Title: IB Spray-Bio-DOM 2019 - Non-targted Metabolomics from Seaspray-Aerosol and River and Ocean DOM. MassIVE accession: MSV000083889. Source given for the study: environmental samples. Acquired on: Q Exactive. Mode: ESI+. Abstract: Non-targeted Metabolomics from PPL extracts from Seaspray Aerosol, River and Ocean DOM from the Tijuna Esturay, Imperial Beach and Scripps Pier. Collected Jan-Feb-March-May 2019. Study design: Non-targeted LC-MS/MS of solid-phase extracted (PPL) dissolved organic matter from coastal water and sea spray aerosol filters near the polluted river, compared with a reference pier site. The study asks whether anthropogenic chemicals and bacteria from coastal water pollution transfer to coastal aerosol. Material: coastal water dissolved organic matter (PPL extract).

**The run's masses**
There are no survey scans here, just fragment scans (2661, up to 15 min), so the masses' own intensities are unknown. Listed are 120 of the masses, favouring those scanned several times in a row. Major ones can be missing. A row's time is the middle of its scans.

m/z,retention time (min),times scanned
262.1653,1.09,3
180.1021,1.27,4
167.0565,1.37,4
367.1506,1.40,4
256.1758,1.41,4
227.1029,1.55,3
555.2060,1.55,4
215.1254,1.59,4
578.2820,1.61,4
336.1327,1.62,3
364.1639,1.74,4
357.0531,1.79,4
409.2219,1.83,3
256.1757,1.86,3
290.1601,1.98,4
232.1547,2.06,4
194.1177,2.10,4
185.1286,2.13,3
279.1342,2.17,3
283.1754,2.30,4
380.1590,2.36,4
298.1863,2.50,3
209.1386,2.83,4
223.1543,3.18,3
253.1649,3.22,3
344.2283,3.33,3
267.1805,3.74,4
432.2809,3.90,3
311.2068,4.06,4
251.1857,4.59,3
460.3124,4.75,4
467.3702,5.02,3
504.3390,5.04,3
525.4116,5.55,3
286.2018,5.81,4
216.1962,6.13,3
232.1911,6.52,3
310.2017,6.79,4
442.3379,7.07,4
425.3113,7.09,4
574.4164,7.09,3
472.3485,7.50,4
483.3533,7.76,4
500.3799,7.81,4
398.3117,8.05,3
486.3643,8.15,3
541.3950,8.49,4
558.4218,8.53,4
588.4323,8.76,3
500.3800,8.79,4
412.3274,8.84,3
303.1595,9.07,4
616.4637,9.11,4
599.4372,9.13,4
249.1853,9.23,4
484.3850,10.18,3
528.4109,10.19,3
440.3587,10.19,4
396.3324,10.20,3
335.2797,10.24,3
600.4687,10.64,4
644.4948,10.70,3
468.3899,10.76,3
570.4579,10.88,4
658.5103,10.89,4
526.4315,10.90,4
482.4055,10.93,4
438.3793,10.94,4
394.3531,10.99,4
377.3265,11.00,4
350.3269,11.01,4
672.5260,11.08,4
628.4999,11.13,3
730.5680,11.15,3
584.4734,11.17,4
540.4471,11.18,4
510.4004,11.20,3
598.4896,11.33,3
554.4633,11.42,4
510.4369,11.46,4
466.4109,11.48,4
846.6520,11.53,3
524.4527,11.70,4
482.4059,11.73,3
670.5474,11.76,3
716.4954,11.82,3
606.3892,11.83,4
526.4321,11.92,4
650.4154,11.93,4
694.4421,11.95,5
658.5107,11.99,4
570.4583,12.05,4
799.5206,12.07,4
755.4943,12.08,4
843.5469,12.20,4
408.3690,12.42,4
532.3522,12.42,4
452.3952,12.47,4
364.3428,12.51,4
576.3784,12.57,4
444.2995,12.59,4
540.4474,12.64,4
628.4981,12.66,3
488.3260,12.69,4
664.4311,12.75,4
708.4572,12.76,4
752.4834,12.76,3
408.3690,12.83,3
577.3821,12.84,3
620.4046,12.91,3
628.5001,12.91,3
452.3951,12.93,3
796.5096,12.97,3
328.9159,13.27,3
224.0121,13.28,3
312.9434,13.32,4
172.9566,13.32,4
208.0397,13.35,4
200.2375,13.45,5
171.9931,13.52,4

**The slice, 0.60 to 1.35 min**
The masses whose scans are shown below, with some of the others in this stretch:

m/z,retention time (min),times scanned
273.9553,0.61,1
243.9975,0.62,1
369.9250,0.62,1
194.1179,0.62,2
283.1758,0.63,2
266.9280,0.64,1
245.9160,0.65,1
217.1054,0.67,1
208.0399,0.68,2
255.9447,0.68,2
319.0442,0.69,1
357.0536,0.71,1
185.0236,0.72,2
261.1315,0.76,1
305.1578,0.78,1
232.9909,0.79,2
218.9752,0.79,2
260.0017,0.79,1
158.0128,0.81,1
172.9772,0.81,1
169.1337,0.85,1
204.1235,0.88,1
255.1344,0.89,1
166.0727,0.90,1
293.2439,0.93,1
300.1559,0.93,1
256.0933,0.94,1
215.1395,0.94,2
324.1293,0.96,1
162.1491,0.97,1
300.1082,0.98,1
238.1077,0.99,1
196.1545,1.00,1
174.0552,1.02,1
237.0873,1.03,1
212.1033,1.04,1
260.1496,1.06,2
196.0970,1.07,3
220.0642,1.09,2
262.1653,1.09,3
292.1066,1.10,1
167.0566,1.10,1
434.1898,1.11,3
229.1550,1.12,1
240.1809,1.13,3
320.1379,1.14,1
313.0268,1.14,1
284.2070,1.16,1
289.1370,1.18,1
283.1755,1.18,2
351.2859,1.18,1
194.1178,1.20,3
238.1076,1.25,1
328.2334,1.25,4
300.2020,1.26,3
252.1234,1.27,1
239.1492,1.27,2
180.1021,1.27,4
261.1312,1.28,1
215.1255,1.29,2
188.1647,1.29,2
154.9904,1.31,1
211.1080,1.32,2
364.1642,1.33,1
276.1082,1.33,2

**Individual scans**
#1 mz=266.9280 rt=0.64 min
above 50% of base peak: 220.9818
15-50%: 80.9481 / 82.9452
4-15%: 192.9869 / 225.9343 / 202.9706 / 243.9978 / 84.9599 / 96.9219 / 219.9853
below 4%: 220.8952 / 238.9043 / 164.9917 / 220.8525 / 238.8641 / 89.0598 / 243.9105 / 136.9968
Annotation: Reads as inorganic or metal-containing ion.

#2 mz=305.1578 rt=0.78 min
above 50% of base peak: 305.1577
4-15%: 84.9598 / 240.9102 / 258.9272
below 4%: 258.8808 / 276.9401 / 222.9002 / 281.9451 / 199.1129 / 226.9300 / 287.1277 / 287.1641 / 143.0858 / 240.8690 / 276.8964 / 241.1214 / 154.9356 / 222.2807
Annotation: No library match. Formula: undetermined. By mass alone: 143.0858 C11H11+.

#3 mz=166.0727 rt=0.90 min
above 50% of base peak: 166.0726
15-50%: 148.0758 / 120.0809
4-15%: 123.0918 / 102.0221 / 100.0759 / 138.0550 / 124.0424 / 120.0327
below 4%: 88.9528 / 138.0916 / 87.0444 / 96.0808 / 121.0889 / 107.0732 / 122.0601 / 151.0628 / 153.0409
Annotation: Ion formula probably C6H8N5O+. The call may need more than this one scan.

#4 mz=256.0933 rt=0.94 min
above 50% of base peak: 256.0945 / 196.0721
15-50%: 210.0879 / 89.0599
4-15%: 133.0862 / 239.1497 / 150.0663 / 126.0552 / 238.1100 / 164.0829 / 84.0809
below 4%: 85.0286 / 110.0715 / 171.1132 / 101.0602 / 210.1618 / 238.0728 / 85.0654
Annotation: Ion formula probably C10H14N3O5+.
Assigned peaks:
84.0809 C5H10N+
85.0286 C4H5O2+
89.0599 C4H9O2+
101.0602 C5H9O2+
110.0715 C5H8N3+
126.0552 C6H8NO2+
150.0663 C7H8N3O+
164.0829 C8H10N3O+ loss of C2H4O4
196.0721 C8H10N3O3+ loss of C2H4O2
210.0879 C9H12N3O3+ loss of CH2O2
256.0945 C10H14N3O5+ (precursor)

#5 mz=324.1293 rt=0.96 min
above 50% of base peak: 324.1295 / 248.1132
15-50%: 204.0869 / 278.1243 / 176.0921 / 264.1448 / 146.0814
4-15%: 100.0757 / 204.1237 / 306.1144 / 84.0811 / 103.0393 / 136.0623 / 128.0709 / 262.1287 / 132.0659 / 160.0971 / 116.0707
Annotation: C12H22NO9+; most likely C12H21NO9 as [M+H]+. No structure assigned.
Assigned peaks:
84.0811 C5H10N+
100.0757 C5H10NO+
103.0393 C4H7O3+
116.0707 C5H10NO2+
128.0709 C6H10NO2+
132.0659 C5H10NO3+
146.0814 C6H12NO3+
160.0971 C7H14NO3+
176.0921 C7H14NO4+
204.0869 C8H14NO5+
204.1237 C9H18NO4+
248.1132 C10H18NO6+ loss of C2H4O3
262.1287 C11H20NO6+ loss of CH2O3
278.1243 C11H20NO7+ loss of CH2O2
324.1295 C12H22NO9+ (precursor)

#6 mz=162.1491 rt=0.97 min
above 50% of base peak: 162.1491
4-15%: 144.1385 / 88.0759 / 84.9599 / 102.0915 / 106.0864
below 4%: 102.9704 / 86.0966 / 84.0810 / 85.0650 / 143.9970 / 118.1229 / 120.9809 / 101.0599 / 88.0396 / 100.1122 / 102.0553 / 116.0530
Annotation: C8H20NO2+; most likely C8H19NO2 as [M+H]+. No structure assigned.
Possible structures (probability):
2-[butyl(2-hydroxyethyl)amino]ethanol, CCCCN(CCO)CCO as [M+H]+ (0.12)
octanoate, CCCCCCCC(=O)O as [M+NH4]+ (0.04)
something else (0.84)
Assigned peaks:
84.0810 C5H10N+
85.0650 C5H9O+
86.0966 C5H12N+ loss of C3H8O2
88.0759 C4H10NO+ loss of C4H10O
100.1122 C6H14N+ loss of C2H6O2
102.0915 C5H12NO+ loss of C3H8O
106.0864 C4H12NO2+ loss of C4H8
118.1229 C6H16NO+ loss of C2H4O
144.1385 C8H18NO+ loss of H2O
162.1491 C8H20NO2+ (precursor)

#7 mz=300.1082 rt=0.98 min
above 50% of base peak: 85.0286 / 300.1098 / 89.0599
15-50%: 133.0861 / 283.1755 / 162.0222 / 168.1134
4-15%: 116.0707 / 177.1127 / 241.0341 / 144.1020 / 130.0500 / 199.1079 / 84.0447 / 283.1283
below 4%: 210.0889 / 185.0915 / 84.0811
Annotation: Ion formula probably C13H18NO7+. This ion alone may not settle the call.
Assigned peaks:
84.0447 C4H6NO+
85.0286 C4H5O2+
89.0599 C4H9O2+
116.0707 C5H10NO2+
130.0500 C5H8NO3+
144.1020 C7H14NO2+
241.0341 C10H9O7+ loss of C3H9N
300.1098 C13H18NO7+ (precursor)

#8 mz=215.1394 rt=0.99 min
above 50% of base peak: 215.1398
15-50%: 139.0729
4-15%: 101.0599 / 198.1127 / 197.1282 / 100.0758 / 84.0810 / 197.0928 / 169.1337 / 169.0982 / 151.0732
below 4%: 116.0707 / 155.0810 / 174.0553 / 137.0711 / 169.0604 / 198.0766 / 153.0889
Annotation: C10H19N2O3+; most likely C10H18N2O3 as [M+H]+. No structure assigned. Likely class: Carboxylic acids and derivatives.
Assigned peaks:
84.0810 C5H10N+
100.0758 C5H10NO+
101.0599 C5H9O2+
116.0707 C5H10NO2+ loss of C5H9NO
137.0711 C7H9N2O+
155.0810 C7H11N2O2+ loss of C3H8O
169.0982 C8H13N2O2+ loss of C2H6O
169.1337 C9H17N2O+ loss of CH2O2
197.1282 C10H17N2O2+ loss of H2O
198.1127 C10H16NO3+ loss of NH3
215.1398 C10H19N2O3+ (precursor)

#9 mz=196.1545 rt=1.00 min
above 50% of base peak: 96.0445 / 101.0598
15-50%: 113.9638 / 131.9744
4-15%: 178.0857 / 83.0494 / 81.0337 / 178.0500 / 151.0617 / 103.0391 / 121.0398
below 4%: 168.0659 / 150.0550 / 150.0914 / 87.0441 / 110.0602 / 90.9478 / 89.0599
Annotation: Ion formula probably C8H22NO4+. This ion alone may not settle the call.

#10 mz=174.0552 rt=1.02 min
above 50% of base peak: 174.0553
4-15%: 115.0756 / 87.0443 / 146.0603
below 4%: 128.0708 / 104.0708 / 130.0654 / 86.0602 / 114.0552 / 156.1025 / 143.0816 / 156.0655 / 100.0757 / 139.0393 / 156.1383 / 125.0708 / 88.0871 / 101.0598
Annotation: C10H8NO2+; most likely C10H7NO2 as [M+H]+. No structure assigned.

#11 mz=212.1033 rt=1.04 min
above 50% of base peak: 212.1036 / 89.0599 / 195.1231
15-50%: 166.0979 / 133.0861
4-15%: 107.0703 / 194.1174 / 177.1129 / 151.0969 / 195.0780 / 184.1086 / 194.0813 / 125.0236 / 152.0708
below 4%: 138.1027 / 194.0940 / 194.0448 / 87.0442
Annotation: C9H14N3O3+; most likely C9H13N3O3 as [M+H]+. No structure assigned.
Assigned peaks:
87.0442 C4H7O2+
89.0599 C4H9O2+
107.0703 C4H11O3+
125.0236 C6H5O3+ loss of C3H9N3
138.1027 C7H12N3+ loss of C2H2O3
152.0708 C8H10NO2+ loss of CH4N2O
166.0979 C8H12N3O+ loss of CH2O2
184.1086 C8H14N3O2+ loss of CO
212.1036 C9H14N3O3+ (precursor)

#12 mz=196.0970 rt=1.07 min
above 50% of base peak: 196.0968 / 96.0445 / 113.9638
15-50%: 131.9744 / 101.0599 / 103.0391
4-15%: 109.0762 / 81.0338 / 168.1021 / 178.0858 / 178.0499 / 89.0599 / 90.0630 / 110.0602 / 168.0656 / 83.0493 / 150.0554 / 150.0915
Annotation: Ion formula probably C10H14NO3+.
Assigned peaks:
81.0338 C5H5O+
83.0493 C5H7O+
89.0599 C4H9O2+
96.0445 C5H6NO+
101.0599 C5H9O2+ loss of C5H5NO
103.0391 C4H7O3+ loss of C6H7N
110.0602 C6H8NO+ loss of C4H6O2
150.0554 C8H8NO2+ loss of C2H6O
150.0915 C9H12NO+ loss of CH2O2
168.0656 C8H10NO3+ loss of C2H4
168.1021 C9H14NO2+ loss of CO
178.0858 C10H12NO2+ loss of H2O
196.0968 C10H14NO3+ (precursor)

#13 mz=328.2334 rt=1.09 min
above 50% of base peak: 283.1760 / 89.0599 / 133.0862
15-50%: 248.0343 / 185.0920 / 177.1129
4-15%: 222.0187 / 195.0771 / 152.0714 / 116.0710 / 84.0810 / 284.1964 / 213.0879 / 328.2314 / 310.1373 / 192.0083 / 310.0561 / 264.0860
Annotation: [M+NH4]+ of C14H30O7; best candidate, uncertain: CCOCCOCCOCCOCCOCCOCCO. Likely class: Organooxygen compounds.
Possible structures for C14H30O7 [M+NH4]+ (probability):
CCOCCOCCOCCOCCOCCOCCO (0.56)
something else (0.44)
Assigned peaks:
89.0599 C4H9O2+
152.0714 C8H10NO2+
177.1129 C8H17O4+
283.1760 C12H27O7+ loss of C2H7N
328.2314 C14H34NO7+ (precursor)

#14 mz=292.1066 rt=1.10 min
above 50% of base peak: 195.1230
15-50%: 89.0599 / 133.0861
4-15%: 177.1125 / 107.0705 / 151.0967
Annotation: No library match. Formula: undetermined. By mass alone: 89.0599 C4H9O2+. Commonly read as 89.0599 (polyethylene glycol unit), though other structures fit.

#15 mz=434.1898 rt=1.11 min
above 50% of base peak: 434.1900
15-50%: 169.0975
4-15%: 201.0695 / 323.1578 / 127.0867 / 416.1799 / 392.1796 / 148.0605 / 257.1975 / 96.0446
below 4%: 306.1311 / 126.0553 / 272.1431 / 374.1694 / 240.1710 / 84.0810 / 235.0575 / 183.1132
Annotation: C17H32N5O4S2+; most likely C17H31N5O4S2 as [M+H]+. No structure assigned. Likely class: Carboxylic acids and derivatives.
Assigned peaks:
84.0810 C5H10N+
96.0446 C5H6NO+
126.0553 C6H8NO2+
127.0867 C6H11N2O+
148.0605 C5H10NO4+
169.0975 C8H13N2O2+
183.1132 C9H15N2O2+
240.1710 C12H22N3O2+
257.1975 C12H25N4O2+
272.1431 C12H22N3O2S+
306.1311 C12H24N3O2S2+
323.1578 C12H27N4O2S2+
392.1796 C15H30N5O3S2+ loss of C2H2O
416.1799 C17H30N5O3S2+ loss of H2O
434.1900 C17H32N5O4S2+ (precursor)

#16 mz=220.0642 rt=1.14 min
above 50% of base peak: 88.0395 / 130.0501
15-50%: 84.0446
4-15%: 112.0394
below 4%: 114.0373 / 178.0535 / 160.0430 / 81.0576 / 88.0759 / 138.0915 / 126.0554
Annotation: C8H14NO4S+; most likely C8H13NO4S as [M+H]+. No structure assigned. Likely class: Carboxylic acids and derivatives.
Possible structures for C8H13NO4S [M+H]+ (probability):
N-acetylalliin, C=CCS(=O)CC(NC(C)=O)C(=O)O (0.13)
something else (0.87)
Assigned peaks:
84.0446 C4H6NO+
88.0395 C3H6NO2+
112.0394 C5H6NO2+
130.0501 C5H8NO3+ loss of C3H6OS

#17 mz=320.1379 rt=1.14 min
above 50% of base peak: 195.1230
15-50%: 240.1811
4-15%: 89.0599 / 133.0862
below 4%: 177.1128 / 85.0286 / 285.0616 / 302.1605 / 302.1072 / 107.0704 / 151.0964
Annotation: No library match. Formula: undetermined. Neutral losses: SO3 to 240.1811. By mass alone: 89.0599 C4H9O2+.

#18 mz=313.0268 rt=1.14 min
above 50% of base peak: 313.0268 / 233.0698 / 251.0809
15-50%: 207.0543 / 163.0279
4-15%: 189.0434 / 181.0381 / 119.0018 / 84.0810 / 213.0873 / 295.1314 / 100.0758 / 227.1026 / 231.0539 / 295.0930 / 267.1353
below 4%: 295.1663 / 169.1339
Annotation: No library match. Formula: undetermined. Neutral losses: SO3 to 233.0698. By mass alone: 100.0758 C5H10NO+, 84.0810 C5H10N+.

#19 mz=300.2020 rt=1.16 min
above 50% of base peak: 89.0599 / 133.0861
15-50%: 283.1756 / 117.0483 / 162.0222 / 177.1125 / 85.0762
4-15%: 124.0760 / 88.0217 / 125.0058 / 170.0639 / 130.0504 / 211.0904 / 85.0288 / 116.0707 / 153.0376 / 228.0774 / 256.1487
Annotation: [M+NH4]+ of C12H26O7; best candidate, uncertain: Hexaethylene glycol, OCCOCCOCCOCCOCCOCCO.
Possible structures for C12H26O7 [M+NH4]+ (probability):
Hexaethylene glycol, OCCOCCOCCOCCOCCOCCO (0.57)
something else (0.43)
Assigned peaks:
85.0288 C4H5O2+
89.0599 C4H9O2+
283.1756 C12H27O7+ loss of NH3

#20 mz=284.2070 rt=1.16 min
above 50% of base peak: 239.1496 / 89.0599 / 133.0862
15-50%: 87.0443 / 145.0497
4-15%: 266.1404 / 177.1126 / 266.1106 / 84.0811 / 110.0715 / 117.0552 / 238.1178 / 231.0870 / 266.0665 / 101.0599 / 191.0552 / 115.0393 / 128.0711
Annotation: C12H30NO6+; most likely C12H26O6 as [M+NH4]+. No structure assigned. Likely class: Organooxygen compounds. This scan alone may not settle the call.
Possible structures for C12H26O6 [M+NH4]+ (probability):
3,6,9,12,15-Pentaoxaheptadecan-1-ol, CCOCCOCCOCCOCCOCCO (0.49)
something else (0.51)
Assigned peaks:
87.0443 C4H7O2+
89.0599 C4H9O2+
101.0599 C5H9O2+
115.0393 C5H7O3+
117.0552 C5H9O3+
145.0497 C6H9O4+
239.1496 C10H23O6+ loss of C2H7N

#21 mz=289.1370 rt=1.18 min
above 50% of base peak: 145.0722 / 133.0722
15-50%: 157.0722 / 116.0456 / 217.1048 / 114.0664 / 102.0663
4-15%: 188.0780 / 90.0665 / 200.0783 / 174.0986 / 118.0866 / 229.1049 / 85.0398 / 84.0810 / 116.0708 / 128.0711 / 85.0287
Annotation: The ion is C8H17N8O4+.
Assigned peaks:
85.0398 C3H5N2O+
102.0663 C3H8N3O+
114.0664 C4H8N3O+
116.0456 C3H6N3O2+
145.0722 C4H9N4O2+
157.0722 C5H9N4O2+
174.0986 C5H12N5O2+
188.0780 C5H10N5O3+
200.0783 C6H10N5O3+ loss of C2H7N3O
217.1048 C6H13N6O3+ loss of C2H4N2O
229.1049 C7H13N6O3+ loss of CH4N2O

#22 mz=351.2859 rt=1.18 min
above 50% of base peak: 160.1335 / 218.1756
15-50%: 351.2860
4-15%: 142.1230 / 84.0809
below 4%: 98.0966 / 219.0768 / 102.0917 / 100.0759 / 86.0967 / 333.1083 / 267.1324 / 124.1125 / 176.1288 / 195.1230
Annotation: [M+H]+ of C17H38N2O5; best candidate, uncertain: CC(O)COC(C)CN(CCN(CC(C)O)CC(C)O)CC(C)O.
Possible structures for C17H38N2O5 [M+H]+ (probability):
CC(O)COC(C)CN(CCN(CC(C)O)CC(C)O)CC(C)O (0.62)
something else (0.38)
Assigned peaks:
84.0809 C5H10N+
142.1230 C8H16NO+
160.1335 C8H18NO2+
218.1756 C11H24NO3+
351.2860 C17H39N2O5+ (precursor)

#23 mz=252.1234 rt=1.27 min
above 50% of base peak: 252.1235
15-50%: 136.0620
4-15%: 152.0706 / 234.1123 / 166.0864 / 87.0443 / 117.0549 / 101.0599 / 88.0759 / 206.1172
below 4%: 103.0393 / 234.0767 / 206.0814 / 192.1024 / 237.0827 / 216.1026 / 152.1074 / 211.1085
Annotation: The ion is C13H18NO4+.
Assigned peaks:
87.0443 C4H7O2+
88.0759 C4H10NO+
101.0599 C5H9O2+
103.0393 C4H7O3+
117.0549 C5H9O3+
152.0706 C8H10NO2+
152.1074 C9H14NO+
166.0864 C9H12NO2+ loss of C4H6O2
192.1024 C11H14NO2+ loss of C2H4O2
206.0814 C11H12NO3+ loss of C2H6O
206.1172 C12H16NO2+ loss of CH2O2
216.1026 C13H14NO2+ loss of 2 H2O
234.1123 C13H16NO3+ loss of H2O
252.1235 C13H18NO4+ (precursor)

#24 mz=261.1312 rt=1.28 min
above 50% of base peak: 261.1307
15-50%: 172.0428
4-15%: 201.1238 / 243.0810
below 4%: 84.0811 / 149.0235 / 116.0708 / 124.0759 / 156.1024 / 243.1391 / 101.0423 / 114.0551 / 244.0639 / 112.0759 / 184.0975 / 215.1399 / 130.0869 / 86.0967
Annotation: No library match. Formula: undetermined. By mass alone: 156.1024 C8H14NO2+, 130.0869 C6H12NO2+, 124.0759 C7H10NO+, 116.0708 C5H10NO2+, 114.0551 C5H8NO2+, 112.0759 C6H10NO+, 86.0967 C5H12N+, 84.0811 C5H10N+. Commonly read as 84.0811 (lysine or pipecolate immonium), though other structures fit.

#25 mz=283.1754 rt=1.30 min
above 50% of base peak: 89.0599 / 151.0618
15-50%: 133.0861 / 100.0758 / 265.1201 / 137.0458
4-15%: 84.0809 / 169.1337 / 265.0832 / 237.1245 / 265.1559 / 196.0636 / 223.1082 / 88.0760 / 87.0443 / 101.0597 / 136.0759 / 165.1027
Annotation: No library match. Formula: undetermined. By mass alone: 169.1337 C9H17N2O+, 165.1027 C9H13N2O+, 151.0618 C6H7N4O+, 137.0458 C5H5N4O+, 136.0759 C8H10NO+, 100.0758 C5H10NO+, 89.0599 C4H9O2+, 88.0760 C4H10NO+, 84.0809 C5H10N+. Commonly read as 89.0599 (polyethylene glycol unit), though other structures fit.

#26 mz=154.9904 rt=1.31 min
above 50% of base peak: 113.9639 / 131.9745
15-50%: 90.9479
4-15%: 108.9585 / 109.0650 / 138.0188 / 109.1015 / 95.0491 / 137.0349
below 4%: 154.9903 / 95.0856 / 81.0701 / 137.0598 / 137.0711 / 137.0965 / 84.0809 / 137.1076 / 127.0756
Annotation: Reads as iron adduct ion (FeC4H7N2O+).

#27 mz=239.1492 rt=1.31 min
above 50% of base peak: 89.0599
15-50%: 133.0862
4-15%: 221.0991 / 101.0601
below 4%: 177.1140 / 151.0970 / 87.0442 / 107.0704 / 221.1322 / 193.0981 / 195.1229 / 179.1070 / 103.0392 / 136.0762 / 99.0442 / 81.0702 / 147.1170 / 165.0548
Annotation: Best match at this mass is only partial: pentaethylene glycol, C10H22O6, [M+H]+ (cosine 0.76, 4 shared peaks). Ranked ion formulas (unconfirmed): C10H23O6+ 0.66. If right, neutral C10H22O6, [M+H]+. Under C10H23O6+: fragments: 101.0601 C5H9O2+, 89.0599 C4H9O2+.

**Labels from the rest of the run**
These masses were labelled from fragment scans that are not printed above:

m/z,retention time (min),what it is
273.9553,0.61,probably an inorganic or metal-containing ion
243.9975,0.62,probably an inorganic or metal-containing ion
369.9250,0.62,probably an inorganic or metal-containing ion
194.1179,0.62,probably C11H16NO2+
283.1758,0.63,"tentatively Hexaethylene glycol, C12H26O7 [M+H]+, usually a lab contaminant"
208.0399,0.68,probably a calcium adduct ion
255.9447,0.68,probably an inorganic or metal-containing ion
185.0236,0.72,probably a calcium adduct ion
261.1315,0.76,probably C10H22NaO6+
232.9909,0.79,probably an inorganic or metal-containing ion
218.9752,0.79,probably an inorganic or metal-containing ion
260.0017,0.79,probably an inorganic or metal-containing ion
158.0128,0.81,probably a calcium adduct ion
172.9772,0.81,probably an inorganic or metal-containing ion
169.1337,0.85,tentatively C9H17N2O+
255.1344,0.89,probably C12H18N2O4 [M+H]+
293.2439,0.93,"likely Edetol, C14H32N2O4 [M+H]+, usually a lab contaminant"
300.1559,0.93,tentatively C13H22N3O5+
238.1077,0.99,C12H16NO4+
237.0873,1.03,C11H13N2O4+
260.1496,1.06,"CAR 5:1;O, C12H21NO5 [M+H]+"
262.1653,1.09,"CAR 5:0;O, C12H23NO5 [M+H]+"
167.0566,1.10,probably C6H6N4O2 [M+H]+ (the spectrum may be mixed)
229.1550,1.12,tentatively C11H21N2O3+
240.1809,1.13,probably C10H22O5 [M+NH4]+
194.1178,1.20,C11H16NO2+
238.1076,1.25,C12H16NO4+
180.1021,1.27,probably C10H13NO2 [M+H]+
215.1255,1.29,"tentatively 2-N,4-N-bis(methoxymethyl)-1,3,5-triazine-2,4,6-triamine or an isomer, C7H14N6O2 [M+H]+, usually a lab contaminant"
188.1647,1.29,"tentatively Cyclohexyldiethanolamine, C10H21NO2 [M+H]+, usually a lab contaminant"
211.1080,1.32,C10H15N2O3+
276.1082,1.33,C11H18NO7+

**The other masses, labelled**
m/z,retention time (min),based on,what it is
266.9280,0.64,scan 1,probably an inorganic or metal-containing ion
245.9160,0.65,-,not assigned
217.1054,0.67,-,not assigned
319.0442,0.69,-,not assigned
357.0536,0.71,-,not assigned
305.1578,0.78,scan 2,not assigned
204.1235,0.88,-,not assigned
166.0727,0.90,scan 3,tentatively C6H8N5O+
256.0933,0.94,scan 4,tentatively C10H14N3O5+
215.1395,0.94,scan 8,probably C10H18N2O3 [M+H]+
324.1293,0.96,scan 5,probably C12H21NO9 [M+H]+
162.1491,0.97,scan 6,probably C8H19NO2 [M+H]+
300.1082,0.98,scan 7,tentatively C13H18NO7+
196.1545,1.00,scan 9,tentatively C8H22NO4+
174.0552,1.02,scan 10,probably C10H7NO2 [M+H]+
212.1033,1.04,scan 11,probably C9H13N3O3 [M+H]+
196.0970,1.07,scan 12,tentatively C10H14NO3+
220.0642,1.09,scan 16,probably C8H13NO4S [M+H]+
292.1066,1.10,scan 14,not assigned
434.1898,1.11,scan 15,probably C17H31N5O4S2 [M+H]+
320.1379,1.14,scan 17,not assigned
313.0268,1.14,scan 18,not assigned
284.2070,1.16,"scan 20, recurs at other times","probably C12H26O6 [M+NH4]+ (perhaps background, or a peak's tail)"
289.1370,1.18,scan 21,C8H17N8O4+
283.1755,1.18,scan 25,not assigned
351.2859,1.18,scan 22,"tentatively CC(O)COC(C)CN(CCN(CC(C)O)CC(C)O)CC(C)O, C17H38N2O5 [M+H]+, usually a lab contaminant"
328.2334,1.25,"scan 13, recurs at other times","tentatively CCOCCOCCOCCOCCOCCOCCO, C14H30O7 [M+NH4]+, usually a lab contaminant (perhaps background, or a peak's tail)"
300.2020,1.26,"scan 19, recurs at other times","tentatively Hexaethylene glycol, C12H26O7 [M+NH4]+, usually a lab contaminant (perhaps background, or a peak's tail)"
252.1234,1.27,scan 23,C13H18NO4+
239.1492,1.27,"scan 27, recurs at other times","not assigned (perhaps background, or a peak's tail)"
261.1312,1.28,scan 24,not assigned
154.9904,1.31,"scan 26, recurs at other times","probably an iron adduct ion (perhaps background, or a peak's tail)"
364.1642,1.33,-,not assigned